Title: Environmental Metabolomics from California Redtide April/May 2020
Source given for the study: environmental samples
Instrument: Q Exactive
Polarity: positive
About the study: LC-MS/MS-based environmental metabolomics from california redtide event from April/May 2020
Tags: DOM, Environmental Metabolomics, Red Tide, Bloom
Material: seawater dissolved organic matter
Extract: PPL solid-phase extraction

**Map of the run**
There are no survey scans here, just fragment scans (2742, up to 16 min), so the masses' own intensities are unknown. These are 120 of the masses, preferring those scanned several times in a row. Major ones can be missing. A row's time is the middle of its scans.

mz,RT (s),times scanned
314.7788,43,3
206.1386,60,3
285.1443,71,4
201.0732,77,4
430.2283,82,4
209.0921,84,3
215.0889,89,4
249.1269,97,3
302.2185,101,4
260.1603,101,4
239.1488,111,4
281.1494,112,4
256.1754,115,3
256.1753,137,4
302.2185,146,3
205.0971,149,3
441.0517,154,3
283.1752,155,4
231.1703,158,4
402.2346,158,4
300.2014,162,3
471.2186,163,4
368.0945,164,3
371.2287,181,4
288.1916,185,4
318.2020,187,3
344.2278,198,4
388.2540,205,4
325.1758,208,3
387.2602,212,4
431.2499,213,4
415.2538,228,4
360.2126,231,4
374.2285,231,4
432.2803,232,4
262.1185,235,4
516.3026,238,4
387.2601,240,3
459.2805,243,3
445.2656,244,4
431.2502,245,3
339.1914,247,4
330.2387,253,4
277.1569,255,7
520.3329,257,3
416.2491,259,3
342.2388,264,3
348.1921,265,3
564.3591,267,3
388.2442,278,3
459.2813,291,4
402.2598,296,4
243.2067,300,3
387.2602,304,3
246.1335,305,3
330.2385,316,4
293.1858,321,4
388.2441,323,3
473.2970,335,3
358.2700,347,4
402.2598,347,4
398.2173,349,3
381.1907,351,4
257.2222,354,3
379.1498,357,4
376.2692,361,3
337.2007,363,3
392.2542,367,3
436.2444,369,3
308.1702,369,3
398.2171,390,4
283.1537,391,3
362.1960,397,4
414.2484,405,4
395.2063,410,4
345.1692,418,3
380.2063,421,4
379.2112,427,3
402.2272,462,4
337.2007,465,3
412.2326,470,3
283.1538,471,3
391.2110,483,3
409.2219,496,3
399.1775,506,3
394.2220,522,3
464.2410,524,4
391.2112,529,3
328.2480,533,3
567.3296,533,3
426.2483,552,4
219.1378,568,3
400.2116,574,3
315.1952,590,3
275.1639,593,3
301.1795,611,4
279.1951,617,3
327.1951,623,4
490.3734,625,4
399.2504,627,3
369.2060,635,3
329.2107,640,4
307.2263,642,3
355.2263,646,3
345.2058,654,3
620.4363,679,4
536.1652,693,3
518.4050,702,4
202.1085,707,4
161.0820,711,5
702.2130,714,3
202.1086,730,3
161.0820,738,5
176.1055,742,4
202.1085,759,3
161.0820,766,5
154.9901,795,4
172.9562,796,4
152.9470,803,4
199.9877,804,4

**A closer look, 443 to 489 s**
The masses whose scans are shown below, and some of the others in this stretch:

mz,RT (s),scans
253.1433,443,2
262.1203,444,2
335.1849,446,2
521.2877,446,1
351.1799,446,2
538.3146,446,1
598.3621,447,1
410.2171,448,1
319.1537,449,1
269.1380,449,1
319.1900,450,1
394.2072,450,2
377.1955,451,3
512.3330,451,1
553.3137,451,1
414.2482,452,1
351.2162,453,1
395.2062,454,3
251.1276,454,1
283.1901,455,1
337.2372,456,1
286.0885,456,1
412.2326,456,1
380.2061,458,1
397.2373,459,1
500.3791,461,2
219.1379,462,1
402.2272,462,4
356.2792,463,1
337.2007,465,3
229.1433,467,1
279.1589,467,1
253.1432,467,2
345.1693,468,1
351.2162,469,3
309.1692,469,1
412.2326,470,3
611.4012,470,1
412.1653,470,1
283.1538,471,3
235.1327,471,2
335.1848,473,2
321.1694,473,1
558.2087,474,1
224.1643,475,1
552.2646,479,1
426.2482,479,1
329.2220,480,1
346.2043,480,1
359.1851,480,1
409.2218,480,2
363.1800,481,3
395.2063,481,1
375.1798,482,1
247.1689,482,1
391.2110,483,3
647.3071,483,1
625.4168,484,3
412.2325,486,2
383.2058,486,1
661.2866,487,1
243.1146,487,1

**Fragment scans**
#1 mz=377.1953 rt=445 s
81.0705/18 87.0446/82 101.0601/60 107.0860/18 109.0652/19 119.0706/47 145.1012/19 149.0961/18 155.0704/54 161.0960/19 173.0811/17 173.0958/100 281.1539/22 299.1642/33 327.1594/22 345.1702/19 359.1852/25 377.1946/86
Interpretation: Tentative composition C21H29O6+.
Assigned peaks: m/z 81.0705 C6H9+ | m/z 87.0446 C4H7O2+ | m/z 101.0601 C5H9O2+ | m/z 107.0860 C8H11+ | m/z 109.0652 C7H9O+ | m/z 119.0706 C5H11O3+ | m/z 155.0704 C8H11O3+ | m/z 161.0960 C11H13O+ | m/z 173.0811 C8H13O4+ | m/z 173.0958 C12H13O+ | m/z 281.1539 C19H21O2+ | m/z 299.1642 C19H23O3+ (loss of C2H6O3) | m/z 327.1594 C20H23O4+ | m/z 345.1702 C20H25O5+ (loss of CH4O) | m/z 359.1852 C21H27O5+ (loss of H2O) | m/z 377.1946 precursor

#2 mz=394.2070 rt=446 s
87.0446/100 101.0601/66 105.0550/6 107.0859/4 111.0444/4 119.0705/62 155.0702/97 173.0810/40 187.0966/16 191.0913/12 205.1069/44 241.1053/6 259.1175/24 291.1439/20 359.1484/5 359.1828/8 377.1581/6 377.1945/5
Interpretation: Likely formula C17H28O9 ([M+NH4]+, ion C17H32NO9+). Likely class: Carboxylic acids and derivatives.
Assigned peaks: m/z 87.0446 C4H7O2+ | m/z 101.0601 C5H9O2+ | m/z 105.0550 C4H9O3+ | m/z 107.0859 C8H11+ | m/z 111.0444 C6H7O2+ | m/z 119.0705 C5H11O3+ | m/z 155.0702 C8H11O3+ | m/z 173.0810 C8H13O4+ | m/z 187.0966 C9H15O4+ | m/z 191.0913 C8H15O5+ | m/z 205.1069 C9H17O5+ | m/z 259.1175 C12H19O6+ | m/z 291.1439 C13H23O7+

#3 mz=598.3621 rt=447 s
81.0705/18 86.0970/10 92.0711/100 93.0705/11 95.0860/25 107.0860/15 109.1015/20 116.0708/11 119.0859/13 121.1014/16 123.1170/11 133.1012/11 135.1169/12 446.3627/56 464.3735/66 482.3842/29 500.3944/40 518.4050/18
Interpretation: Mass differences fit SO3 to 518.4050. Low-mass fragments fit 135.1169 C10H15+, 123.1170 C9H15+, 119.0859 C9H11+, 116.0708 C5H10NO2+, 109.1015 C8H13+, 107.0860 C8H11+, 95.0860 C7H11+, 93.0705 C7H9+, 92.0711 C3H10NO2+, 86.0970 C5H12N+. No confident formula. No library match.

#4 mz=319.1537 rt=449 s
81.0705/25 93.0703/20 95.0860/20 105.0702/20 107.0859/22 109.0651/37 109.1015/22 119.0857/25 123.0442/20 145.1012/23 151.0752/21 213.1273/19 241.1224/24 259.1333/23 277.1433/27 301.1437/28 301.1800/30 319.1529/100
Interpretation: Composition C18H23O5+; not identified further.
Assigned peaks: m/z 81.0705 C6H9+ | m/z 93.0703 C7H9+ | m/z 95.0860 C7H11+ | m/z 105.0702 C8H9+ | m/z 107.0859 C8H11+ | m/z 109.0651 C7H9O+ | m/z 109.1015 C8H13+ | m/z 119.0857 C9H11+ | m/z 123.0442 C7H7O2+ | m/z 151.0752 C9H11O2+ | m/z 213.1273 C15H17O+ | m/z 241.1224 C16H17O2+ (loss of C2H6O3) | m/z 259.1333 C16H19O3+ (loss of C2H4O2) | m/z 277.1433 C16H21O4+ (loss of C2H2O) | m/z 301.1437 C18H21O4+ (loss of H2O) | m/z 319.1529 precursor
Candidates for C18H22O5 [M+H]+, with the chance of each: 0.12 Laurycolactone A, CC1=CC(=O)C2(C)C1CC(=O)C1(C)C3C(=O)OC(C3C)C(O)C21 | 0.03 3-hydroxy-5,17-dioxo-4,5-secoestra-2,10-diene-3-oic acid, CC12CCC3C(=CC=C(O)C(=O)O)C(=O)CCC3C1CCC2=O | 0.85 other

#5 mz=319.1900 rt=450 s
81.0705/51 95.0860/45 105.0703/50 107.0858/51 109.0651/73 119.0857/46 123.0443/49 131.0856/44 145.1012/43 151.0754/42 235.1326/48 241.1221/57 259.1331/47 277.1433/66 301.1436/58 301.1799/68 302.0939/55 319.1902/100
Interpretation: Composition C19H27O4+; not identified further.
Assigned peaks: m/z 81.0705 C6H9+ | m/z 95.0860 C7H11+ | m/z 105.0703 C8H9+ | m/z 107.0858 C8H11+ | m/z 109.0651 C7H9O+ | m/z 119.0857 C9H11+ | m/z 123.0443 C7H7O2+ | m/z 151.0754 C9H11O2+ | m/z 235.1326 C14H19O3+ (loss of C5H8O) | m/z 241.1221 C16H17O2+ | m/z 259.1331 C16H19O3+ (loss of C3H8O) | m/z 277.1433 C16H21O4+ (loss of C3H6) | m/z 301.1799 C19H25O3+ (loss of H2O) | m/z 319.1902 precursor

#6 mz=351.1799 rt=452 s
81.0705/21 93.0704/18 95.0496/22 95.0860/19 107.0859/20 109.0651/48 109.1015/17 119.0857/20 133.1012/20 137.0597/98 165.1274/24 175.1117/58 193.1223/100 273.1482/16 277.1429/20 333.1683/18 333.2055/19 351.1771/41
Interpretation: Composition C19H27O6+; not identified further.
Assigned peaks: m/z 81.0705 C6H9+ | m/z 93.0704 C7H9+ | m/z 95.0496 C6H7O+ | m/z 95.0860 C7H11+ | m/z 107.0859 C8H11+ | m/z 109.0651 C7H9O+ | m/z 109.1015 C8H13+ | m/z 119.0857 C9H11+ | m/z 137.0597 C8H9O2+ | m/z 165.1274 C11H17O+ | m/z 175.1117 C12H15O+ | m/z 193.1223 C12H17O2+ | m/z 273.1482 C17H21O3+ (loss of C2H6O3) | m/z 277.1429 C16H21O4+ (loss of C3H6O2) | m/z 351.1771 precursor

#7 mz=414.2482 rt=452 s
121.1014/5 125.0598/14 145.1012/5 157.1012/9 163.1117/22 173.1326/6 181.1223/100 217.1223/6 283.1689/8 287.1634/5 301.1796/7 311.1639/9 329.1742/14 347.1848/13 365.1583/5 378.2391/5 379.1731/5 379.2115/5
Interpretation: Likely formula C21H32O7 ([M+NH4]+, ion C21H36NO7+).
Assigned peaks: m/z 125.0598 C7H9O2+ | m/z 157.1012 C12H13+ | m/z 163.1117 C11H15O+ | m/z 173.1326 C13H17+ | m/z 181.1223 C11H17O2+ | m/z 217.1223 C14H17O2+ | m/z 283.1689 C19H23O2+ | m/z 301.1796 C19H25O3+ | m/z 311.1639 C20H23O3+ | m/z 329.1742 C20H25O4+ | m/z 347.1848 C20H27O5+ | m/z 379.2115 C21H31O6+ (loss of H2O + NH3)

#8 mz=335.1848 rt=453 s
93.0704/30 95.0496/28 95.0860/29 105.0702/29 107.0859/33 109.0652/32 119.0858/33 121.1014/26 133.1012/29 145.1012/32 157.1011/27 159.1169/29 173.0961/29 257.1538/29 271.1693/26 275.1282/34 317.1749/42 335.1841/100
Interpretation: Composition C19H27O5+; not identified further.
Assigned peaks: m/z 93.0704 C7H9+ | m/z 95.0496 C6H7O+ | m/z 95.0860 C7H11+ | m/z 105.0702 C8H9+ | m/z 107.0859 C8H11+ | m/z 109.0652 C7H9O+ | m/z 119.0858 C9H11+ | m/z 157.1011 C12H13+ | m/z 159.1169 C12H15+ | m/z 173.0961 C12H13O+ | m/z 257.1538 C17H21O2+ (loss of C2H6O3) | m/z 271.1693 C18H23O2+ (loss of CH2O2 + H2O) | m/z 275.1282 C16H19O4+ (loss of C3H8O) | m/z 317.1749 C19H25O4+ (loss of H2O) | m/z 335.1841 precursor

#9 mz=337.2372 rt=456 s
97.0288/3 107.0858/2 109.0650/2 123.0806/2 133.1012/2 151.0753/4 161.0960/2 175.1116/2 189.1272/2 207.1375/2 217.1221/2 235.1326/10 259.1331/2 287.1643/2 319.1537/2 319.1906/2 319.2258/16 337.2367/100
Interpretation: Composition C20H33O4+; not identified further.
Assigned peaks: m/z 97.0288 C5H5O2+ | m/z 107.0858 C8H11+ | m/z 109.0650 C7H9O+ | m/z 151.0753 C9H11O2+ | m/z 161.0960 C11H13O+ | m/z 175.1116 C12H15O+ | m/z 189.1272 C13H17O+ | m/z 207.1375 C13H19O2+ | m/z 235.1326 C14H19O3+ | m/z 337.2367 precursor

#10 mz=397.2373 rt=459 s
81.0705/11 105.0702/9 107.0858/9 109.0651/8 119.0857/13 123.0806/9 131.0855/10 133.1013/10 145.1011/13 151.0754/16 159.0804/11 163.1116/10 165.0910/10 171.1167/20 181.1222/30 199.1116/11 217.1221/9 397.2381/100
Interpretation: Composition C25H33O4+; not identified further. Likely class: Prenol lipids.
Assigned peaks: m/z 81.0705 C6H9+ | m/z 105.0702 C8H9+ | m/z 107.0858 C8H11+ | m/z 109.0651 C7H9O+ | m/z 119.0857 C9H11+ | m/z 151.0754 C9H11O2+ | m/z 159.0804 C11H11O+ | m/z 163.1116 C11H15O+ | m/z 165.0910 C10H13O2+ | m/z 171.1167 C13H15+ | m/z 181.1222 C11H17O2+ | m/z 199.1116 C14H15O+ | m/z 217.1221 C14H17O2+ | m/z 397.2381 precursor

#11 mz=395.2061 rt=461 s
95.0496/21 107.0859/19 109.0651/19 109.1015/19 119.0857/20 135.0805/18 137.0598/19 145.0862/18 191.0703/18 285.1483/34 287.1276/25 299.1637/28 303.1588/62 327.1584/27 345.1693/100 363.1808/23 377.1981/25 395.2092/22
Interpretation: Likely formula C21H30O7 ([M+H]+, ion C21H31O7+).
Assigned peaks: m/z 95.0496 C6H7O+ | m/z 107.0859 C8H11+ | m/z 109.0651 C7H9O+ | m/z 109.1015 C8H13+ | m/z 119.0857 C9H11+ | m/z 137.0598 C8H9O2+ | m/z 191.0703 C11H11O3+ | m/z 285.1483 C18H21O3+ | m/z 299.1637 C19H23O3+ | m/z 303.1588 C18H23O4+ (loss of C3H8O3) | m/z 327.1584 C20H23O4+ | m/z 345.1693 C20H25O5+ | m/z 363.1808 C20H27O6+ (loss of CH4O) | m/z 395.2092 precursor

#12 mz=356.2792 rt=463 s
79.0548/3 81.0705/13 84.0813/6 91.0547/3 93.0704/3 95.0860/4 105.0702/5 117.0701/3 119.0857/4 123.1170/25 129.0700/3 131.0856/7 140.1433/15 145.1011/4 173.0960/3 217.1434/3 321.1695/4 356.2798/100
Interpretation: Composition C20H38NO4+; not identified further.
Assigned peaks: m/z 79.0548 C6H7+ | m/z 81.0705 C6H9+ | m/z 84.0813 C5H10N+ | m/z 91.0547 C7H7+ | m/z 93.0704 C7H9+ | m/z 95.0860 C7H11+ | m/z 105.0702 C8H9+ | m/z 117.0701 C9H9+ | m/z 119.0857 C9H11+ | m/z 123.1170 C9H15+ | m/z 129.0700 C10H9+ | m/z 140.1433 C9H18N+ | m/z 173.0960 C12H13O+ | m/z 217.1434 C11H21O4+ | m/z 356.2798 precursor

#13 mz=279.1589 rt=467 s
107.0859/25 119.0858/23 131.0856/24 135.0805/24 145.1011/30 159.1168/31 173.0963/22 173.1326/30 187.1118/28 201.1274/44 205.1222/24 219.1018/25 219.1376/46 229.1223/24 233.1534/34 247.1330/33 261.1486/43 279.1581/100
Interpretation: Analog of parthenolide (C=C1C(=O)OC2C1CCC(C)=CCCC1(C)OC21); mass difference +30.0106, +CH2O. Likely C16H22O4, observed as [M+H]+. Treat the relationship as a lead only.
Assigned peaks: m/z 107.0859 C8H11+ | m/z 119.0858 C9H11+ | m/z 159.1168 C12H15+ | m/z 173.0963 C12H13O+ | m/z 187.1118 C13H15O+ (loss of C3H8O3) | m/z 201.1274 C14H17O+ (loss of C2H6O3) | m/z 205.1222 C13H17O2+ (loss of C3H6O2) | m/z 219.1018 C13H15O3+ (loss of C3H8O) | m/z 219.1376 C14H19O2+ (loss of C2H4O2) | m/z 233.1534 C15H21O2+ (loss of CH2O2) | m/z 261.1486 C16H21O3+ (loss of H2O) | m/z 279.1581 precursor

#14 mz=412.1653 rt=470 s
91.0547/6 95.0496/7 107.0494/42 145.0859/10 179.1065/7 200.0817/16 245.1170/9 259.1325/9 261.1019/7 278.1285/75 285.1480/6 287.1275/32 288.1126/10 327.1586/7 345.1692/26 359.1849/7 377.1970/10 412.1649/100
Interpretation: [M+H]+ of C25H21N3O3: Coelenteramide, O=C(Cc1ccc(O)cc1)Nc1ncc(-c2ccc(O)cc2)nc1Cc1ccccc1, or an isomer much like it.
Assigned peaks: m/z 91.0547 C7H7+ | m/z 95.0496 C6H7O+ | m/z 107.0494 C7H7O+ | m/z 179.1065 C11H15O2+ | m/z 200.0817 C11H10N3O+ | m/z 245.1170 C15H17O3+ | m/z 261.1019 C17H13N2O+ | m/z 278.1285 C17H16N3O+ | m/z 287.1275 C15H17N3O3+• | m/z 288.1126 C18H14N3O+ | m/z 412.1649 precursor
Candidates for C25H21N3O3 [M+H]+, with the chance of each: 0.50 Coelenteramide, O=C(Cc1ccc(O)cc1)Nc1ncc(-c2ccc(O)cc2)nc1Cc1ccccc1 | 0.50 other

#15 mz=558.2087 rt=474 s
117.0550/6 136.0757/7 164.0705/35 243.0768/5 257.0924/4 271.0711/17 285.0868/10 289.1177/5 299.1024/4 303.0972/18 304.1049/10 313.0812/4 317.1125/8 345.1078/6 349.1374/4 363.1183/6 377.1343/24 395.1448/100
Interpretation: Low-mass fragments fit 136.0757 C8H10NO+, 117.0550 C5H9O3+. No confident formula. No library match.

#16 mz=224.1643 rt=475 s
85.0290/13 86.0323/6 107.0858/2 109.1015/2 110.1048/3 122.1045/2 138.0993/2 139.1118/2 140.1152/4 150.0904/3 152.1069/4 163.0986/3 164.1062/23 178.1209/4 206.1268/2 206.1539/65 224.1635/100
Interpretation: Composition C13H22NO2+; not identified further.
Assigned peaks: m/z 85.0290 C4H5O2+ | m/z 152.1069 C9H14NO+ (loss of C4H8O) | m/z 164.1062 C10H14NO+ (loss of C3H8O) | m/z 206.1539 C13H20NO+ (loss of H2O) | m/z 224.1635 precursor

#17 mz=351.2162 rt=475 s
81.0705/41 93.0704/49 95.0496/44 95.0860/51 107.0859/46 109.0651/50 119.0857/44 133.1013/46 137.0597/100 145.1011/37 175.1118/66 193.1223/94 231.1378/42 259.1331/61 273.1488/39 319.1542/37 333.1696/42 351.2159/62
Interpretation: Likely formula C20H30O5 ([M+H]+, ion C20H31O5+).
Assigned peaks: m/z 81.0705 C6H9+ | m/z 93.0704 C7H9+ | m/z 95.0496 C6H7O+ | m/z 95.0860 C7H11+ | m/z 107.0859 C8H11+ | m/z 109.0651 C7H9O+ | m/z 119.0857 C9H11+ | m/z 137.0597 C8H9O2+ | m/z 175.1118 C12H15O+ | m/z 193.1223 C12H17O2+ | m/z 231.1378 C15H19O2+ | m/z 273.1488 C17H21O3+ | m/z 351.2159 precursor

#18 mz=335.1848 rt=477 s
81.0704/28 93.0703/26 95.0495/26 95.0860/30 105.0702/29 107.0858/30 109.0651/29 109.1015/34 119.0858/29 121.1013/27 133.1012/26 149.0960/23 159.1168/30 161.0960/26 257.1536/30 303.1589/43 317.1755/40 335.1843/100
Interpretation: Composition C19H27O5+; not identified further.
Assigned peaks: m/z 81.0704 C6H9+ | m/z 93.0703 C7H9+ | m/z 95.0495 C6H7O+ | m/z 95.0860 C7H11+ | m/z 105.0702 C8H9+ | m/z 107.0858 C8H11+ | m/z 109.0651 C7H9O+ | m/z 109.1015 C8H13+ | m/z 119.0858 C9H11+ | m/z 159.1168 C12H15+ | m/z 161.0960 C11H13O+ | m/z 257.1536 C17H21O2+ (loss of C2H6O3) | m/z 303.1589 C18H23O4+ (loss of CH4O) | m/z 317.1755 C19H25O4+ (loss of H2O) | m/z 335.1843 precursor

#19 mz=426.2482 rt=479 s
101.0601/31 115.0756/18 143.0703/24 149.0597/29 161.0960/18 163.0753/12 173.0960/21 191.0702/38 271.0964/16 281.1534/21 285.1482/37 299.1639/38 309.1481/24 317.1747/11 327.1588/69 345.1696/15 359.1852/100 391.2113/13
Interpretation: Likely formula C22H32O7 ([M+NH4]+, ion C22H36NO7+).
Assigned peaks: m/z 101.0601 C5H9O2+ | m/z 115.0756 C6H11O2+ | m/z 143.0703 C7H11O3+ | m/z 149.0597 C9H9O2+ | m/z 161.0960 C11H13O+ | m/z 163.0753 C10H11O2+ | m/z 173.0960 C12H13O+ | m/z 191.0702 C11H11O3+ | m/z 281.1534 C19H21O2+ | m/z 299.1639 C19H23O3+ | m/z 309.1481 C20H21O3+ | m/z 317.1747 C19H25O4+ | m/z 327.1588 C20H23O4+ | m/z 345.1696 C20H25O5+ | m/z 359.1852 C21H27O5+ | m/z 391.2113 C22H31O6+ (loss of H2O + NH3)

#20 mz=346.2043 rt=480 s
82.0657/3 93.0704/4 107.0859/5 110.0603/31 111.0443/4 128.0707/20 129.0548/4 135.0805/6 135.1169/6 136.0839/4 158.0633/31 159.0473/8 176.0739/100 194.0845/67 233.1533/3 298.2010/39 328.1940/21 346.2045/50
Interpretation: Tentative composition C17H32NO4S+.
Assigned peaks: m/z 93.0704 C7H9+ | m/z 107.0859 C8H11+ | m/z 110.0603 C6H8NO+ | m/z 128.0707 C6H10NO2+ | m/z 135.1169 C10H15+ | m/z 158.0633 C7H12NOS+ | m/z 159.0473 C7H11O2S+ | m/z 176.0739 C7H14NO2S+ | m/z 194.0845 C7H16NO3S+ | m/z 298.2010 C16H28NO4+ (loss of CH4S) | m/z 328.1940 C17H30NO3S+ (loss of H2O) | m/z 346.2045 precursor

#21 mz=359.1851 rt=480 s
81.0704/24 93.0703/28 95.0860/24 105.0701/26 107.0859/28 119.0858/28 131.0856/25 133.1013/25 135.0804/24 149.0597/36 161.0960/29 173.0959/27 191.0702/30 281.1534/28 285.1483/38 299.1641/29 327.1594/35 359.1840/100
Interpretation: Composition C21H27O5+; not identified further.
Assigned peaks: m/z 81.0704 C6H9+ | m/z 93.0703 C7H9+ | m/z 95.0860 C7H11+ | m/z 105.0701 C8H9+ | m/z 107.0859 C8H11+ | m/z 119.0858 C9H11+ | m/z 149.0597 C9H9O2+ | m/z 161.0960 C11H13O+ | m/z 173.0959 C12H13O+ | m/z 191.0702 C11H11O3+ | m/z 281.1534 C19H21O2+ (loss of C2H6O3) | m/z 285.1483 C18H21O3+ (loss of C3H6O2) | m/z 299.1641 C19H23O3+ (loss of C2H4O2) | m/z 327.1594 C20H23O4+ (loss of CH4O) | m/z 359.1840 precursor

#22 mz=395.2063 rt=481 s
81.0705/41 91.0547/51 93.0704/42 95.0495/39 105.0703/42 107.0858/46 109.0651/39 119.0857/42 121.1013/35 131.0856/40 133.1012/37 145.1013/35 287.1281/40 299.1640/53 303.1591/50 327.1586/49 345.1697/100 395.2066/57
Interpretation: Likely formula C21H30O7 ([M+H]+, ion C21H31O7+).
Assigned peaks: m/z 81.0705 C6H9+ | m/z 91.0547 C7H7+ | m/z 93.0704 C7H9+ | m/z 95.0495 C6H7O+ | m/z 105.0703 C8H9+ | m/z 107.0858 C8H11+ | m/z 109.0651 C7H9O+ | m/z 119.0857 C9H11+ | m/z 299.1640 C19H23O3+ | m/z 303.1591 C18H23O4+ (loss of C3H8O3) | m/z 327.1586 C20H23O4+ | m/z 345.1697 C20H25O5+ | m/z 395.2066 precursor

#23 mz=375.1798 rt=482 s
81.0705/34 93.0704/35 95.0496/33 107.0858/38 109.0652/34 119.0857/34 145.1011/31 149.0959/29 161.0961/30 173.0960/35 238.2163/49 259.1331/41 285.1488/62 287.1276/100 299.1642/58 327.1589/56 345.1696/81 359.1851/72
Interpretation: Tentative composition C21H27O6+.
Assigned peaks: m/z 81.0705 C6H9+ | m/z 93.0704 C7H9+ | m/z 95.0496 C6H7O+ | m/z 107.0858 C8H11+ | m/z 109.0652 C7H9O+ | m/z 119.0857 C9H11+ | m/z 161.0961 C11H13O+ | m/z 173.0960 C12H13O+ | m/z 259.1331 C16H19O3+ | m/z 285.1488 C18H21O3+ (loss of C3H6O3) | m/z 287.1276 C17H19O4+ (loss of C4H8O2) | m/z 299.1642 C19H23O3+ (loss of C2H4O3) | m/z 327.1589 C20H23O4+ (loss of CH4O2) | m/z 345.1696 C20H25O5+ (loss of CH2O)

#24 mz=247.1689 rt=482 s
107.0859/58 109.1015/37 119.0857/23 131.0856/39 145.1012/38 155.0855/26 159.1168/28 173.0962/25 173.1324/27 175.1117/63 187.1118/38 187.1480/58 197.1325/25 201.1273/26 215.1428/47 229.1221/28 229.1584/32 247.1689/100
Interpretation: Composition C16H23O2+; not identified further.
Assigned peaks: m/z 107.0859 C8H11+ | m/z 109.1015 C8H13+ | m/z 119.0857 C9H11+ | m/z 159.1168 C12H15+ (loss of C4H8O2) | m/z 173.0962 C12H13O+ (loss of C4H10O) | m/z 173.1324 C13H17+ (loss of C3H6O2) | m/z 175.1117 C12H15O+ (loss of C4H8O) | m/z 187.1118 C13H15O+ (loss of C3H8O) | m/z 187.1480 C14H19+ (loss of C2H4O2) | m/z 197.1325 C15H17+ | m/z 201.1273 C14H17O+ (loss of C2H6O) | m/z 215.1428 C15H19O+ (loss of CH4O) | m/z 229.1584 C16H21O+ (loss of H2O) | m/z 247.1689 precursor

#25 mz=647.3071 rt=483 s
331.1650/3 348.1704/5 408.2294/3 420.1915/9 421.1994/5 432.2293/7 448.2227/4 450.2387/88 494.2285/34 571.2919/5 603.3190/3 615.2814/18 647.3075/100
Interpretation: Likely formula C35H42N4O8 ([M+H]+, ion C35H43N4O8+). Likely class: Tetrapyrroles and derivatives.
Assigned peaks: m/z 348.1704 C21H22N3O2+ | m/z 420.1915 C24H26N3O4+ | m/z 432.2293 C26H30N3O3+ | m/z 448.2227 C26H30N3O4+ | m/z 450.2387 C26H32N3O4+ | m/z 494.2285 C27H32N3O6+ | m/z 571.2919 C33H39N4O5+ (loss of C2H4O3) | m/z 615.2814 C34H39N4O7+ (loss of CH4O) | m/z 647.3075 precursor

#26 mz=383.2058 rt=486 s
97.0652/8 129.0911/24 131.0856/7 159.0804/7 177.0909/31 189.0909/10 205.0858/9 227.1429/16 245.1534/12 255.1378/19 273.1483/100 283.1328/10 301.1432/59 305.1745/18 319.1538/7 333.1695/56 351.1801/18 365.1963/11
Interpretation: Composition C20H31O7+; not identified further.
Assigned peaks: m/z 97.0652 C6H9O+ | m/z 129.0911 C7H13O2+ | m/z 159.0804 C11H11O+ | m/z 177.0909 C11H13O2+ | m/z 189.0909 C12H13O2+ | m/z 205.0858 C12H13O3+ | m/z 245.1534 C16H21O2+ | m/z 255.1378 C17H19O2+ | m/z 273.1483 C17H21O3+ | m/z 283.1328 C18H19O3+ | m/z 301.1432 C18H21O4+ | m/z 305.1745 C18H25O4+ (loss of C2H6O3) | m/z 319.1538 C18H23O5+ | m/z 333.1695 C19H25O5+ | m/z 351.1801 C19H27O6+ (loss of CH4O) | m/z 365.1963 C20H29O6+ (loss of H2O)

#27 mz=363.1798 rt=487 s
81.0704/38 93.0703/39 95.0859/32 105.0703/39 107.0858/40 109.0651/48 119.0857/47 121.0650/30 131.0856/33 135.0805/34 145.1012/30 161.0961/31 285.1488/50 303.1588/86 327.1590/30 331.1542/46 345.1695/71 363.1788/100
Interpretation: Composition C20H27O6+; not identified further.
Assigned peaks: m/z 81.0704 C6H9+ | m/z 93.0703 C7H9+ | m/z 95.0859 C7H11+ | m/z 105.0703 C8H9+ | m/z 107.0858 C8H11+ | m/z 109.0651 C7H9O+ | m/z 119.0857 C9H11+ | m/z 121.0650 C8H9O+ | m/z 161.0961 C11H13O+ | m/z 285.1488 C18H21O3+ (loss of C2H6O3) | m/z 303.1588 C18H23O4+ (loss of C2H4O2) | m/z 327.1590 C20H23O4+ (loss of 2 H2O) | m/z 331.1542 C19H23O5+ (loss of CH4O) | m/z 345.1695 C20H25O5+ (loss of H2O) | m/z 363.1788 precursor

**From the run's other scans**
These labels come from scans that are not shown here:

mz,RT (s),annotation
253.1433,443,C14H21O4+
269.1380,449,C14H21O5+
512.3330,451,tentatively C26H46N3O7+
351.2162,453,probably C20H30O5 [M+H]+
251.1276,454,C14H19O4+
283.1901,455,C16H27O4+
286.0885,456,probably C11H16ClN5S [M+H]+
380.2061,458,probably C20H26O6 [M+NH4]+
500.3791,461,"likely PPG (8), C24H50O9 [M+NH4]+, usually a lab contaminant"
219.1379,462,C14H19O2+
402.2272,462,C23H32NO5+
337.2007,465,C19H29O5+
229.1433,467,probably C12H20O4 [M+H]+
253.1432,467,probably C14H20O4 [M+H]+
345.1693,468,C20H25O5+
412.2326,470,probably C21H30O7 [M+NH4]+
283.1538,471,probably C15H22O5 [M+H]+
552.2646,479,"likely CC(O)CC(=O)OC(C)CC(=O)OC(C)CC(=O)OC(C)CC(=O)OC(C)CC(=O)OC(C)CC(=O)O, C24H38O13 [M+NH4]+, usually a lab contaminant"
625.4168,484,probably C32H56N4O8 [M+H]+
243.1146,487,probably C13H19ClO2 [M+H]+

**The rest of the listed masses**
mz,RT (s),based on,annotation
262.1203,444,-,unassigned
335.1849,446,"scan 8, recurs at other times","C19H27O5+ (perhaps background, or a peak's tail)"
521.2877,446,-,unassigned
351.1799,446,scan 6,C19H27O6+
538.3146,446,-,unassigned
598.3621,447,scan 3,unassigned
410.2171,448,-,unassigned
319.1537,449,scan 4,C18H23O5+
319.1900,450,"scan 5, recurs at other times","C19H27O4+ (perhaps background, or a peak's tail)"
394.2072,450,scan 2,probably C17H28O9 [M+NH4]+
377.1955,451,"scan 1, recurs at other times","tentatively C21H29O6+ (perhaps background, or a peak's tail)"
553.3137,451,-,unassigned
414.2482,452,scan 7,probably C21H32O7 [M+NH4]+
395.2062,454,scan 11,probably C21H30O7 [M+H]+
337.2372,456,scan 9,C20H33O4+
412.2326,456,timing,probably [M+NH4]+ of the molecule that gives 395.2062 (C21H30O7)
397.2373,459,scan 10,C25H33O4+
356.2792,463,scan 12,C20H38NO4+
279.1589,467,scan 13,probably C16H22O4 [M+H]+
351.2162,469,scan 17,probably C20H30O5 [M+H]+
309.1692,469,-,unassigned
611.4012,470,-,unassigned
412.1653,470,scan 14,"Coelenteramide or an isomer, C25H21N3O3 [M+H]+"
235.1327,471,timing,probably [M+H-H2O]+ of the molecule that gives 253.1432 (C14H20O4)
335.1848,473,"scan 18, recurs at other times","C19H27O5+ (perhaps background, or a peak's tail)"
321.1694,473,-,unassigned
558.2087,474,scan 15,unassigned
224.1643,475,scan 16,C13H22NO2+
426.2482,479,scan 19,probably C22H32O7 [M+NH4]+
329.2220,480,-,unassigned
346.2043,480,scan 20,tentatively C17H32NO4S+
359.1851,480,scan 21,C21H27O5+
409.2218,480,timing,probably [M+H]+ of the molecule that gives 426.2482 (C22H32O7)
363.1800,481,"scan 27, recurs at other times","C20H27O6+ (perhaps background, or a peak's tail)"
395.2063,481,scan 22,probably C21H30O7 [M+H]+
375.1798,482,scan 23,tentatively C21H27O6+
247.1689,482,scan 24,C16H23O2+
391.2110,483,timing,probably [M+H-H2O]+ of the molecule that gives 426.2482 (C22H32O7)
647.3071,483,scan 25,probably C35H42N4O8 [M+H]+
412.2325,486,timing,probably [M+NH4]+ of the molecule that gives 395.2063 (C21H30O7)
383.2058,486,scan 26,C20H31O7+
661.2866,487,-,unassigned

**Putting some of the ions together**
- At 454 s, 2 masses probably come from one molecule, C21H30O7: 395.2062 [M+H]+ and 412.2326 [M+NH4]+.
- At 467 s, 2 masses probably come from one molecule, C14H20O4: 253.1432 [M+H]+ and 235.1327 [M+H-H2O]+.
- At 479 s, 3 masses probably come from one molecule, C22H32O7: 426.2482 [M+NH4]+, 409.2218 [M+H]+ and 391.2110 [M+H-H2O]+.
- At 481 s, 2 masses probably come from one molecule, C21H30O7: 395.2063 [M+H]+ and 412.2325 [M+NH4]+.